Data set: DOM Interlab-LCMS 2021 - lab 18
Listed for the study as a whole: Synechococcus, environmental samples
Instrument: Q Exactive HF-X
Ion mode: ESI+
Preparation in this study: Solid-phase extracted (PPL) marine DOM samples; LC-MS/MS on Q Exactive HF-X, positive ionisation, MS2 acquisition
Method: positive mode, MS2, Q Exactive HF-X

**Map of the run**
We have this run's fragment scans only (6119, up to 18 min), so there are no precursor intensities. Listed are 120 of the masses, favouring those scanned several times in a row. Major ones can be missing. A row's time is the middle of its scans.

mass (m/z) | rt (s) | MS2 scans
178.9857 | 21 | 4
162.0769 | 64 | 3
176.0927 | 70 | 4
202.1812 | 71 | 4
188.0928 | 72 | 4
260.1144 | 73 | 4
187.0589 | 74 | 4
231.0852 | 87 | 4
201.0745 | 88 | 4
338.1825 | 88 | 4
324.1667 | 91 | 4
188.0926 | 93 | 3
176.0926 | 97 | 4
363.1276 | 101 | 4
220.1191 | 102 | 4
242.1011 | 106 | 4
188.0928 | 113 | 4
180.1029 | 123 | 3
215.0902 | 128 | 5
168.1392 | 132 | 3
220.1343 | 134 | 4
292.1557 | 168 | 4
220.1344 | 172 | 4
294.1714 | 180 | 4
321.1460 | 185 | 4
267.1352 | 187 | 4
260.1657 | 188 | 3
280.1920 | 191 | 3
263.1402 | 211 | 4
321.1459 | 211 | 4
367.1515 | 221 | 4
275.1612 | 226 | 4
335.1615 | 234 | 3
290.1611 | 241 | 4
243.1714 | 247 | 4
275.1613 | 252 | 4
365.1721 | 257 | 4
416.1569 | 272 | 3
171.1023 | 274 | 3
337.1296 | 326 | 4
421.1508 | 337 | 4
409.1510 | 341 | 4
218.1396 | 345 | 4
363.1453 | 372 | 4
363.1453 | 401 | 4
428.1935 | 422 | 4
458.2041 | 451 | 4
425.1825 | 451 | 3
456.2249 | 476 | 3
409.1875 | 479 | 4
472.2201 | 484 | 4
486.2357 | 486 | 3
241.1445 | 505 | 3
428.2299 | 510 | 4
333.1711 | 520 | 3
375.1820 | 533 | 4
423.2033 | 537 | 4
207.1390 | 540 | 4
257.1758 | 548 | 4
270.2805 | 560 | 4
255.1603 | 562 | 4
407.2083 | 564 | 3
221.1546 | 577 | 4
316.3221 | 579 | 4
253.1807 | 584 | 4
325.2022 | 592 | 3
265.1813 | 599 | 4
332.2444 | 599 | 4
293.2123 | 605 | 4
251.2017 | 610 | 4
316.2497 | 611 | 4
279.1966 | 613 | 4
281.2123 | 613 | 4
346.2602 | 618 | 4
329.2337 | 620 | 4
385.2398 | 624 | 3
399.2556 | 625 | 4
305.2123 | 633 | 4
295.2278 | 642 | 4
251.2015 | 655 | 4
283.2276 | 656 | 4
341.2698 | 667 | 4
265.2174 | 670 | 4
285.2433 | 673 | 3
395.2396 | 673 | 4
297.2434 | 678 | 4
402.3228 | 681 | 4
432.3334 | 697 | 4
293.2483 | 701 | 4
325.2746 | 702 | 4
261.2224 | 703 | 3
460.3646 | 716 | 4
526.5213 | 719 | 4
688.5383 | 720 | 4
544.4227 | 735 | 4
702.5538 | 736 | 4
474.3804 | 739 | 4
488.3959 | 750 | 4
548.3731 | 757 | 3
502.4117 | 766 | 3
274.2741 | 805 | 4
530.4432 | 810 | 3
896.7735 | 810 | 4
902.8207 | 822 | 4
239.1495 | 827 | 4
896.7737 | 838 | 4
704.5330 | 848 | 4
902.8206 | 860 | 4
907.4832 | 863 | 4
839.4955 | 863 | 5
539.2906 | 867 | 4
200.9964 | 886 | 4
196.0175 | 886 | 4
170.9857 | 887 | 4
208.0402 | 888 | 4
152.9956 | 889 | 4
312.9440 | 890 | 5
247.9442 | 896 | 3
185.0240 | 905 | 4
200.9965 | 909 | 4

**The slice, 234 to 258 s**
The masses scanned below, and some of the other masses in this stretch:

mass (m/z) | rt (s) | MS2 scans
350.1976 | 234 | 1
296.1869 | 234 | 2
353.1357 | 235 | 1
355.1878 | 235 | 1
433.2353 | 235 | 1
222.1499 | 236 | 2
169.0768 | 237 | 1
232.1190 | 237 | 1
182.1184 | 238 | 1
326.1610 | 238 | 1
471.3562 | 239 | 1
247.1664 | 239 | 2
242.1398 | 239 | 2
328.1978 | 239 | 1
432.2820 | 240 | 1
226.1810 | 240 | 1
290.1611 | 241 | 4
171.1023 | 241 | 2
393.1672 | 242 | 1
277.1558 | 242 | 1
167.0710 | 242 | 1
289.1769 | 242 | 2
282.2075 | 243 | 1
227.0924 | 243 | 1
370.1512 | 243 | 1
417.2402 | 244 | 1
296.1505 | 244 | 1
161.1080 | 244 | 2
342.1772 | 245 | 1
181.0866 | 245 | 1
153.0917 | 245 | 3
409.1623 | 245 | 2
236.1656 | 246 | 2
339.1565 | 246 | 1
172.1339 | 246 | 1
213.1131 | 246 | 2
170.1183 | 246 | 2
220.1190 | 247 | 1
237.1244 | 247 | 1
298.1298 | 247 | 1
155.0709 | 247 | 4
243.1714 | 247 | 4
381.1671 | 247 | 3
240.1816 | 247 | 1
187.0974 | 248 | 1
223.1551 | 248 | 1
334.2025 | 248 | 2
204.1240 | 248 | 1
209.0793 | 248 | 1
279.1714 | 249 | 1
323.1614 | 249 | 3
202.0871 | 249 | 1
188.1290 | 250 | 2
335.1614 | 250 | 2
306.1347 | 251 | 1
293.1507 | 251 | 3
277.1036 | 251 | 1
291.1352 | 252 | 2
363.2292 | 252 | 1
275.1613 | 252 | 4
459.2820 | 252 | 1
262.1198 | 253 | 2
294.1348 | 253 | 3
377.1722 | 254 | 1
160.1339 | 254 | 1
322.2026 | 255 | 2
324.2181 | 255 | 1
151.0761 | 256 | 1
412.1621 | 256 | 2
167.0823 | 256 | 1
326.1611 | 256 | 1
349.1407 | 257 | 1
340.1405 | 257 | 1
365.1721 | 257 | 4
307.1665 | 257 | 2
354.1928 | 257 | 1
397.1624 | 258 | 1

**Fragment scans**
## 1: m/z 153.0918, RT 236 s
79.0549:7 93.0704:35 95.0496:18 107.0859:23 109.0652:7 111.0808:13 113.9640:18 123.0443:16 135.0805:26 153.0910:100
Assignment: The ion is C9H13O2+. Estimated probability 0.99.
Annotated peaks: 153.0910: C9H13O2+ precursor | 135.0805: C9H11O+ (loss of H2O) | 123.0443: C7H7O2+ (loss of C2H6) | 111.0808: C7H11O+ (loss of C2H2O) | 109.0652: C7H9O+ (loss of C2H4O) | 107.0859: C8H11+ (loss of CH2O2) | 95.0496: C6H7O+ (loss of C3H6O) | 93.0704: C7H9+ (loss of C2H4O2) | 79.0549: C6H7+ (loss of C3H6O2)

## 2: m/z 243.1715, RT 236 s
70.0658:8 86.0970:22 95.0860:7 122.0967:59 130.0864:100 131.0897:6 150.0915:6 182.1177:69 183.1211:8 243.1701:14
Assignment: Ion C12H23N2O3+, likely [M+H]+ of C12H22N2O3; structure open. Estimated probability 0.93. Class: Carboxylic acids and derivatives.
Annotated peaks: 243.1701: C12H23N2O3+ precursor | 182.1177: C10H16NO2+ (loss of C2H7NO) | 150.0915: C9H12NO+ | 130.0864: C6H12NO2+ (loss of C6H11NO) | 122.0967: C8H12N+ (loss of C4H11NO3) | 95.0860: C7H11+ (loss of C5H12N2O3) | 86.0970: C5H12N+ (loss of C7H11NO3) | 70.0658: C4H8N+ (loss of C8H15NO3)
Possible structures for C12H22N2O3 [M+H]+ (probability): CCC(C)C(N)C(=O)N1CCCC1C(=O)OC (in silico): 13% | none of these: 87%

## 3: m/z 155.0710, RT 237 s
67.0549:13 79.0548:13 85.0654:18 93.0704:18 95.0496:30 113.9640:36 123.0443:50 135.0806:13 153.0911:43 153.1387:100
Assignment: Ion C8H11O3+, likely [M+H]+ of C8H10O3; structure open. Much of the strong signal is not assigned to this ion.

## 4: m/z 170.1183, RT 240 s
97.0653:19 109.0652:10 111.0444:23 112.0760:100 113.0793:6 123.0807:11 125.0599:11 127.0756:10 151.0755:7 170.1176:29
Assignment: The ion is C9H16NO2+. Estimated probability 1.00.
Annotated peaks: 170.1176: C9H16NO2+ precursor | 127.0756: C7H11O2+ (loss of C2H5N) | 125.0599: C7H9O2+ (loss of C2H7N) | 123.0807: C8H11O+ (loss of CH5NO) | 112.0760: C6H10NO+ (loss of C3H6O) | 111.0444: C6H7O2+ (loss of C3H9N) | 109.0652: C7H9O+ (loss of C2H7NO) | 97.0653: C6H9O+ (loss of C3H7NO)

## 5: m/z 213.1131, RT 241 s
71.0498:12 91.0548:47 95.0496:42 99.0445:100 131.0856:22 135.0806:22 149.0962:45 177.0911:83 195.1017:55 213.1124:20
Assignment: The ion is C11H17O4+. Estimated probability 1.00.
Annotated peaks: 213.1124: C11H17O4+ precursor | 195.1017: C11H15O3+ (loss of H2O) | 177.0911: C11H13O2+ (loss of 2 H2O) | 149.0962: C10H13O+ (loss of CH2O2 + H2O) | 135.0806: C9H11O+ (loss of C2H6O3) | 131.0856: C10H11+ | 99.0445: C5H7O2+ (loss of C6H10O2) | 95.0496: C6H7O+ (loss of C5H10O3) | 91.0548: C7H7+ (loss of C4H10O4) | 71.0498: C4H7O+ (loss of C7H10O3)

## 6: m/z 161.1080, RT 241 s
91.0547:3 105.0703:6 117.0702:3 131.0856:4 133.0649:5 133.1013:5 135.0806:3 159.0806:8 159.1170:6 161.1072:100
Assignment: Ion C10H13N2+, likely [M+H]+ of C10H12N2; structure open.

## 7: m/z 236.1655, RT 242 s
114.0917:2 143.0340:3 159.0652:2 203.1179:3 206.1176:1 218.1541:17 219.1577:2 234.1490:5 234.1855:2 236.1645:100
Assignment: Ion C14H22NO2+, likely [M+H]+ of C14H21NO2; structure open. Estimated probability 0.95.
Annotated peaks: 236.1645: C14H22NO2+ precursor | 218.1541: C14H20NO+ (loss of H2O) | 206.1176: C12H16NO2+ (loss of C2H6) | 114.0917: C6H12NO+ (loss of C8H10O)

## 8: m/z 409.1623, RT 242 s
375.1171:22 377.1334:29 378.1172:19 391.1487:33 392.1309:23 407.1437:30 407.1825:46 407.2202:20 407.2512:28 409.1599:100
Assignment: No confident match or formula.

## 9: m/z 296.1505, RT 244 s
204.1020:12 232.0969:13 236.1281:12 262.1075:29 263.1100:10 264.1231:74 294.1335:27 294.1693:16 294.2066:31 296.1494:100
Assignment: Ion C15H22NO5+, likely [M+H]+ of C15H21NO5; structure open. Estimated probability 0.95.
Annotated peaks: 296.1494: C15H22NO5+ precursor | 264.1231: C14H18NO4+ (loss of CH4O) | 262.1075: C14H16NO4+ | 236.1281: C13H18NO3+ (loss of C2H4O2) | 232.0969: C13H14NO3+ | 204.1020: C12H14NO2+ (loss of C3H8O3)

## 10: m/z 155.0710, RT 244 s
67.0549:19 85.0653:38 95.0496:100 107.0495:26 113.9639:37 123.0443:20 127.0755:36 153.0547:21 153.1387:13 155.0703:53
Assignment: The ion is C8H11O3+. Estimated probability 1.00.
Annotated peaks: 155.0703: C8H11O3+ precursor | 127.0755: C7H11O2+ (loss of CO) | 123.0443: C7H7O2+ (loss of CH4O) | 107.0495: C7H7O+ (loss of CH4O2) | 95.0496: C6H7O+ (loss of C2H4O2) | 85.0653: C5H9O+ (loss of C3H2O2) | 67.0549: C5H7+ (loss of C3H4O3)

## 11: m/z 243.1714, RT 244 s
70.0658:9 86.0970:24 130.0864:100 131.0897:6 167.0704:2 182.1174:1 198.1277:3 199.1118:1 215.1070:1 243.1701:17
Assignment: Ion C12H23N2O3+, likely [M+H]+ of C12H22N2O3; structure open. Estimated probability 0.97. Class: Carboxylic acids and derivatives.
Annotated peaks: 243.1701: C12H23N2O3+ precursor | 130.0864: C6H12NO2+ (loss of C6H11NO) | 86.0970: C5H12N+ (loss of C7H11NO3) | 70.0658: C4H8N+ (loss of C8H15NO3)

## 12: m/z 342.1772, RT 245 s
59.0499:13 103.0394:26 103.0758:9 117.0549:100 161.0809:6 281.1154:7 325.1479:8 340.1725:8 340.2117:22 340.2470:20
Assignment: Candidate ion formulas, none certain: C13H28NO9+, score 0.66. The first would be C13H24O9 as [M+NH4]+. Assuming C13H28NO9+: fragment formulas: 161.0809 C7H13O4+, 117.0549 C5H9O3+, 103.0758 C5H11O2+, 103.0394 C4H7O3+, 59.0499 C3H7O+.

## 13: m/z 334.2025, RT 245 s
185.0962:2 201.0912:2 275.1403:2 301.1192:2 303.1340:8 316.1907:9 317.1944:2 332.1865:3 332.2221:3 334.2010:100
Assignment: The ion is C19H28NO4+.

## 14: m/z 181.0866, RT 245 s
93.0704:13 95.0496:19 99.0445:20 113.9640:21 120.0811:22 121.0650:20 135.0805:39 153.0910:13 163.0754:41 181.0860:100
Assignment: Losses from the precursor: H2O to 163.0754, CO to 153.0910, CH2O2 to 135.0805, C2H4O2 to 121.0650. Low-mass fragments fit 120.0811 C8H10N+, 99.0445 C5H7O2+, 95.0496 C6H7O+, 93.0704 C7H9+.

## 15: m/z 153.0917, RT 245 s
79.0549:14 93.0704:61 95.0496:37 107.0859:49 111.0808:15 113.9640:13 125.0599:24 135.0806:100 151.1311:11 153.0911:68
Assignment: The ion is C9H13O2+. Estimated probability 1.00.
Annotated peaks: 153.0911: C9H13O2+ precursor | 135.0806: C9H11O+ (loss of H2O) | 125.0599: C7H9O2+ (loss of C2H4) | 111.0808: C7H11O+ (loss of C2H2O) | 107.0859: C8H11+ (loss of CH2O2) | 95.0496: C6H7O+ (loss of C3H6O) | 93.0704: C7H9+ (loss of C2H4O2) | 79.0549: C6H7+ (loss of C3H6O2)

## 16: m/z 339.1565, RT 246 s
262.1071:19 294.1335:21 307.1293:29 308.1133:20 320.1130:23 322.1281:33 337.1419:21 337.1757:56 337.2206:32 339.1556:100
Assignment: The ion is C19H24NaO4+. This ion alone may not settle the call.

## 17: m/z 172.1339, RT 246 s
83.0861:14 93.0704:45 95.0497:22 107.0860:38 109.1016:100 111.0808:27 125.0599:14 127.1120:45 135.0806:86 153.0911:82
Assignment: Ion C9H18NO2+, likely [M+NH4]+ of C9H14O2; structure open. Estimated probability 0.97.
Annotated peaks: 127.1120: C8H15O+ (loss of CH3NO) | 111.0808: C7H11O+ (loss of C2H7NO) | 109.1016: C8H13+ (loss of CH5NO2) | 107.0860: C8H11+ | 95.0497: C6H7O+ | 93.0704: C7H9+ | 83.0861: C6H11+ (loss of C3H7NO2)

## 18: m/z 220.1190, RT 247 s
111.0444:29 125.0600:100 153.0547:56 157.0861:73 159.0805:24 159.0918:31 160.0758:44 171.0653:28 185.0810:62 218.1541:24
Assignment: The ion is C9H18NO5+. Estimated probability 0.95.
Annotated peaks: 185.0810: C9H13O4+ (loss of H2O + NH3) | 171.0653: C8H11O4+ | 157.0861: C8H13O3+ (loss of CH5NO2) | 153.0547: C8H9O3+ | 125.0600: C7H9O2+ | 111.0444: C6H7O2+

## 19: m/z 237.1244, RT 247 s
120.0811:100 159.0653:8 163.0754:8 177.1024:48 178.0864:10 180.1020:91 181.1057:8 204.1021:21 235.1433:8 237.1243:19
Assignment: Ion C12H17N2O3+, likely [M+H]+ of C12H16N2O3; structure open. Estimated probability 0.94. Class: Carboxylic acids and derivatives.
Annotated peaks: 237.1243: C12H17N2O3+ precursor | 180.1020: C10H14NO2+ (loss of C2H3NO) | 178.0864: C10H12NO2+ (loss of C2H5NO) | 177.1024: C10H13N2O+ (loss of C2H4O2) | 163.0754: C10H11O2+ (loss of C2H6N2O) | 120.0811: C8H10N+ (loss of C4H7NO3)
Possible structures for C12H16N2O3 [M+H]+ (probability): methyl (2S)-2-[(2-aminoacetyl)amino]-3-phenylpropanoate, COC(=O)C(Cc1ccccc1)NC(=O)CN: 53% | none of these: 47%

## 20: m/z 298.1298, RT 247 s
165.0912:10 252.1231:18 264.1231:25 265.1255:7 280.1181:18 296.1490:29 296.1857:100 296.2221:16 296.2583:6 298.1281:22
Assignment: Tentative composition C14H20NO6+.

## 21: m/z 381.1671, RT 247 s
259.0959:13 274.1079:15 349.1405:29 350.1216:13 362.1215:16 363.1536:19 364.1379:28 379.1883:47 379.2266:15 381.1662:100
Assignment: Losses from the precursor: CH4O to 349.1405.

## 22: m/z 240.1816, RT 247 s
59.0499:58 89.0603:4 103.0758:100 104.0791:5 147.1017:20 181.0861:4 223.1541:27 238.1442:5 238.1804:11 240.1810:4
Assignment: Likely Tetraglyme, COCCOCCOCCOCCOC (C10H22O5, [M+NH4]+). Estimated probability 0.76.
Annotated peaks: 240.1810: C10H26NO5+ precursor | 223.1541: C10H23O5+ (loss of NH3) | 147.1017: C7H15O3+ from *CCOCCOCCOC | 103.0758: C5H11O2+ from *CCOCCOC | 59.0499: C3H7O+
Possible structures for C10H22O5 [M+NH4]+ (probability): Tetraglyme, COCCOCCOCCOCCOC: 76% | none of these: 24%

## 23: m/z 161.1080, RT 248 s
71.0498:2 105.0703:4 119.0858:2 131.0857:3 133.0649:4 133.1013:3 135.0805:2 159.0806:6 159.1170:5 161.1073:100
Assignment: Ion C10H13N2+, likely [M+H]+ of C10H12N2; structure open.

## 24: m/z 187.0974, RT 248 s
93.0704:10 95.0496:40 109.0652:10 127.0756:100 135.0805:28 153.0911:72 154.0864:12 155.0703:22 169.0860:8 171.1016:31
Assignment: The ion is C9H15O4+. Estimated probability 1.00.
Annotated peaks: 169.0860: C9H13O3+ (loss of H2O) | 155.0703: C8H11O3+ (loss of CH4O) | 127.0756: C7H11O2+ (loss of C2H4O2) | 109.0652: C7H9O+ (loss of C2H6O3) | 95.0496: C6H7O+ (loss of C3H8O3) | 93.0704: C7H9+ (loss of C2H6O4)

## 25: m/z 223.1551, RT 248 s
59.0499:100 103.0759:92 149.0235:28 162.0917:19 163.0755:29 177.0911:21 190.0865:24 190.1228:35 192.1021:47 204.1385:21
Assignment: Elutes with scan 22, and the two masses fit one molecule, C10H22O5, as [M+NH4]+ there and [M+H]+ here. Going by this scan only: Low-mass fragments fit 103.0759 C5H11O2+, 59.0499 C3H7O+.

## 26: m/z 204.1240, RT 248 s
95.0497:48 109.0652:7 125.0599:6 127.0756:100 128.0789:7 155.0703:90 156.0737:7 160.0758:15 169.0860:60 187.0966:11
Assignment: Ion C9H18NO4+, likely [M+NH4]+ of C9H14O4; structure open. Estimated probability 0.95.
Annotated peaks: 187.0966: C9H15O4+ (loss of NH3) | 169.0860: C9H13O3+ (loss of H2O + NH3) | 155.0703: C8H11O3+ | 127.0756: C7H11O2+ (loss of C2H7NO2) | 125.0599: C7H9O2+ | 109.0652: C7H9O+ | 95.0497: C6H7O+

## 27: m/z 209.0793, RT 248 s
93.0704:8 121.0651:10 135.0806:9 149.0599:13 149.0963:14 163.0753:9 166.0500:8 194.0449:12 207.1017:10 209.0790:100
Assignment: Elutes with scan 26, and together they fit one molecule, C9H14O4, as [M+NH4]+ there and [M+Na]+ here. So this ion is probably C9H14NaO4+.

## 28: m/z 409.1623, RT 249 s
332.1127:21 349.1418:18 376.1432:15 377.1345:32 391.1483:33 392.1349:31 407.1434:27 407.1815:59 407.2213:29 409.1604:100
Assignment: Losses from the precursor: NH3 to 392.1349, CH4O to 377.1345, C2H4O2 to 349.1418.

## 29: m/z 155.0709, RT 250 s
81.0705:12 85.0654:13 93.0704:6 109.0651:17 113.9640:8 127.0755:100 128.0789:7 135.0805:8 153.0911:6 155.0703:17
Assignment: The ion is C8H11O3+. Estimated probability 1.00.
Annotated peaks: 155.0703: C8H11O3+ precursor | 127.0755: C7H11O2+ (loss of CO) | 109.0651: C7H9O+ (loss of CH2O2) | 93.0704: C7H9+ (loss of CH2O3) | 85.0654: C5H9O+ (loss of C3H2O2) | 81.0705: C6H9+ (loss of C2H2O3)

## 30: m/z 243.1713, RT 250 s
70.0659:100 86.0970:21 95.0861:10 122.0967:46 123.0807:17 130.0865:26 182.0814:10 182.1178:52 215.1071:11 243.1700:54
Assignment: Tentative composition C12H23N2O3+. Estimated probability 0.82.
Annotated peaks: 243.1700: C12H23N2O3+ precursor | 182.1178: C10H16NO2+ (loss of C2H7NO) | 130.0865: C6H12NO2+ (loss of C6H11NO) | 123.0807: C8H11O+ (loss of C4H12N2O2) | 122.0967: C8H12N+ (loss of C4H11NO3) | 95.0861: C7H11+ (loss of C5H12N2O3) | 86.0970: C5H12N+ (loss of C7H11NO3) | 70.0659: C4H8N+ (loss of C8H15NO3)

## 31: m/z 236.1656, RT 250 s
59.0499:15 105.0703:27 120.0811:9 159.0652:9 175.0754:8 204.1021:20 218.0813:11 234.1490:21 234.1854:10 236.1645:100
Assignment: The ion is C14H22NO2+. Estimated probability 0.99.
Annotated peaks: 236.1645: C14H22NO2+ precursor | 120.0811: C8H10N+ (loss of C6H12O2) | 105.0703: C8H9+ (loss of C6H13NO2) | 59.0499: C3H7O+ (loss of C11H15NO)

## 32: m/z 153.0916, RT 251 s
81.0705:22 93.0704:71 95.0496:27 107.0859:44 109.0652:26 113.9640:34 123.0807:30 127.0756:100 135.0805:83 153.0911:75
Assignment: The ion is C9H13O2+. Estimated probability 1.00.
Annotated peaks: 153.0911: C9H13O2+ precursor | 135.0805: C9H11O+ (loss of H2O) | 127.0756: C7H11O2+ (loss of C2H2) | 123.0807: C8H11O+ (loss of CH2O) | 109.0652: C7H9O+ (loss of C2H4O) | 107.0859: C8H11+ (loss of CH2O2) | 95.0496: C6H7O+ (loss of C3H6O) | 93.0704: C7H9+ (loss of C2H4O2) | 81.0705: C6H9+ (loss of C3H4O2)

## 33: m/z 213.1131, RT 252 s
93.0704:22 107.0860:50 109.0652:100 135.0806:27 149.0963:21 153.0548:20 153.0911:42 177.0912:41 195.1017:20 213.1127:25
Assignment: The ion is C11H17O4+. Estimated probability 1.00.
Annotated peaks: 213.1127: C11H17O4+ precursor | 195.1017: C11H15O3+ (loss of H2O) | 177.0912: C11H13O2+ (loss of 2 H2O) | 153.0911: C9H13O2+ (loss of C2H4O2) | 153.0548: C8H9O3+ (loss of C3H8O) | 149.0963: C10H13O+ (loss of CH2O2 + H2O) | 135.0806: C9H11O+ (loss of C2H6O3) | 109.0652: C7H9O+ (loss of C4H8O3) | 107.0860: C8H11+ (loss of C3H6O4) | 93.0704: C7H9+ (loss of C4H8O4)

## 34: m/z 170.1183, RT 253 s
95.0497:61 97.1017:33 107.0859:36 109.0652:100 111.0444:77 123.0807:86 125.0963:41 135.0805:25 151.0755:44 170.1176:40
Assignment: The ion is C9H16NO2+. Estimated probability 1.00.
Annotated peaks: 170.1176: C9H16NO2+ precursor | 135.0805: C9H11O+ (loss of H2O + NH3) | 125.0963: C8H13O+ (loss of CH3NO) | 123.0807: C8H11O+ (loss of CH5NO) | 111.0444: C6H7O2+ (loss of C3H9N) | 109.0652: C7H9O+ (loss of C2H7NO) | 107.0859: C8H11+ (loss of CH5NO2) | 97.1017: C7H13+ (loss of C2H3NO2) | 95.0497: C6H7O+ (loss of C3H9NO)

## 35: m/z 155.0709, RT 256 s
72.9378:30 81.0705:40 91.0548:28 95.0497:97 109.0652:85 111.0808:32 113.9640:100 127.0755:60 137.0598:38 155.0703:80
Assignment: The ion is C8H11O3+. Estimated probability 0.99.
Annotated peaks: 155.0703: C8H11O3+ precursor | 137.0598: C8H9O2+ (loss of H2O) | 127.0755: C7H11O2+ (loss of CO) | 111.0808: C7H11O+ (loss of CO2) | 109.0652: C7H9O+ (loss of CH2O2) | 95.0497: C6H7O+ (loss of C2H4O2) | 91.0548: C7H7+ (loss of CH2O2 + H2O) | 81.0705: C6H9+ (loss of C2H2O3)

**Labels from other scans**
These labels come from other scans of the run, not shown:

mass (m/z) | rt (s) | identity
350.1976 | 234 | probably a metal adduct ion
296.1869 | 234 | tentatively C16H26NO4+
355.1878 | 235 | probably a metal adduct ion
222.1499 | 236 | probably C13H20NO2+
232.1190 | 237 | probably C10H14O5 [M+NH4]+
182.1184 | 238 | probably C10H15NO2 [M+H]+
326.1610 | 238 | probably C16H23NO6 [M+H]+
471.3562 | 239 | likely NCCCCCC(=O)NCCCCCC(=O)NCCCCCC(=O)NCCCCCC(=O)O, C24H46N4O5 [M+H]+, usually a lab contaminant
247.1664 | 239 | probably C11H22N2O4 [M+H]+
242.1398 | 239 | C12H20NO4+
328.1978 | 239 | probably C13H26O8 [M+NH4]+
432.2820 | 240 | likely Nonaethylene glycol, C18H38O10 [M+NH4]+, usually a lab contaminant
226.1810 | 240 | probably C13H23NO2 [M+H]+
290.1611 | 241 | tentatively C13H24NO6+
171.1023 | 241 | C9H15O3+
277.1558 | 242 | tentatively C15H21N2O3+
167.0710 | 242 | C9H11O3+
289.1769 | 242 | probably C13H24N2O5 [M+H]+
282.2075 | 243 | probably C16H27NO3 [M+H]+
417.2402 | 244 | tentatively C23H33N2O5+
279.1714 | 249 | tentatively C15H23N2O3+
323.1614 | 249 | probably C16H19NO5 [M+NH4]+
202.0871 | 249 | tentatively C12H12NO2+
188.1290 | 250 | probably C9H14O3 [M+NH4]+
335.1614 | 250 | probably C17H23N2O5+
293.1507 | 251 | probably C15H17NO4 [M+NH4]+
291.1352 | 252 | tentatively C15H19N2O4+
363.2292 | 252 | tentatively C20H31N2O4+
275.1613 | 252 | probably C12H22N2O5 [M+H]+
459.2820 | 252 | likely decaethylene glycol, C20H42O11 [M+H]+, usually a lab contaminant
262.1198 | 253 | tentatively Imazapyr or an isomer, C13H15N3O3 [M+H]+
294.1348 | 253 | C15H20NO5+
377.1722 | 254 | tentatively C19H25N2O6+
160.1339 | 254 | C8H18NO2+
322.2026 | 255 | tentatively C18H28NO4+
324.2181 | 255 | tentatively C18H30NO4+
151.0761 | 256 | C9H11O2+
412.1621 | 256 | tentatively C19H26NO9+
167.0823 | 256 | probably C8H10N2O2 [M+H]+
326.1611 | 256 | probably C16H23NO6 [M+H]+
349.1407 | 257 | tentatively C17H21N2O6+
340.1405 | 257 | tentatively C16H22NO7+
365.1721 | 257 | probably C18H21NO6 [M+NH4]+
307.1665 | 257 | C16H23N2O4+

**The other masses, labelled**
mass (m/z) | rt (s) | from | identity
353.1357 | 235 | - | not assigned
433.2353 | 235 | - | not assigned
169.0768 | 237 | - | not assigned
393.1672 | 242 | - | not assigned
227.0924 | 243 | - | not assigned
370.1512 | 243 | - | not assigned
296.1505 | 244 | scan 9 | probably C15H21NO5 [M+H]+
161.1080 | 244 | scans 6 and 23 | probably C10H12N2 [M+H]+
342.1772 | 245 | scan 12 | not assigned
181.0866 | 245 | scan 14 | not assigned
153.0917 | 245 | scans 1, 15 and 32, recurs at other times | C9H13O2+ (perhaps background, or a peak's tail)
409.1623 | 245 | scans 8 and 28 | not assigned
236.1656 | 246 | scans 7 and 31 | probably C14H21NO2 [M+H]+
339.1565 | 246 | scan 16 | probably C19H24NaO4+
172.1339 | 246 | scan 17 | probably C9H14O2 [M+NH4]+
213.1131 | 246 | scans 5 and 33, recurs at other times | C11H17O4+ (perhaps background, or a peak's tail)
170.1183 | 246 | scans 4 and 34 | C9H16NO2+
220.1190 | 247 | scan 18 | C9H18NO5+
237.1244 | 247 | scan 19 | probably C12H16N2O3 [M+H]+
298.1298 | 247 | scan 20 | tentatively C14H20NO6+
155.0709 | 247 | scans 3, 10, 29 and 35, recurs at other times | probably C8H10O3 [M+H]+ (the spectrum may be mixed) (perhaps background, or a peak's tail)
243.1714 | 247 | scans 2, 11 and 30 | probably C12H22N2O3 [M+H]+
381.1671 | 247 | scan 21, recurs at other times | not assigned (perhaps background, or a peak's tail)
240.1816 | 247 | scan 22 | likely Tetraglyme, C10H22O5 [M+NH4]+, usually a lab contaminant
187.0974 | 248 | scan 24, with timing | probably [M+H]+ of the molecule that gives 204.1240 (C9H14O4)
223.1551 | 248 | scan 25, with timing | probably [M+H]+ of the molecule that gives 240.1816 (likely Tetraglyme), usually a lab contaminant
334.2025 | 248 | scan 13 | probably C19H28NO4+
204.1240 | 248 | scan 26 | probably C9H14O4 [M+NH4]+
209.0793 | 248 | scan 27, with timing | probably [M+Na]+ of the molecule that gives 204.1240 (C9H14O4)
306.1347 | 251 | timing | probably [M+H]+ of the molecule that gives 323.1614 (C16H19NO5)
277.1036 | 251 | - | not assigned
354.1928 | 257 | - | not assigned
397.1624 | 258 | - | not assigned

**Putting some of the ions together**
- At 247 s, 2 masses probably come from one molecule, likely Tetraglyme (C10H22O5), usually a lab contaminant: 240.1816 [M+NH4]+ and 223.1551 [M+H]+.
- At 248 s, 3 masses probably come from one molecule, C9H14O4: 204.1240 [M+NH4]+, 187.0974 [M+H]+ and 209.0793 [M+Na]+.
- At 249 s, 2 masses probably come from one molecule, C16H19NO5: 323.1614 [M+NH4]+ and 306.1347 [M+H]+.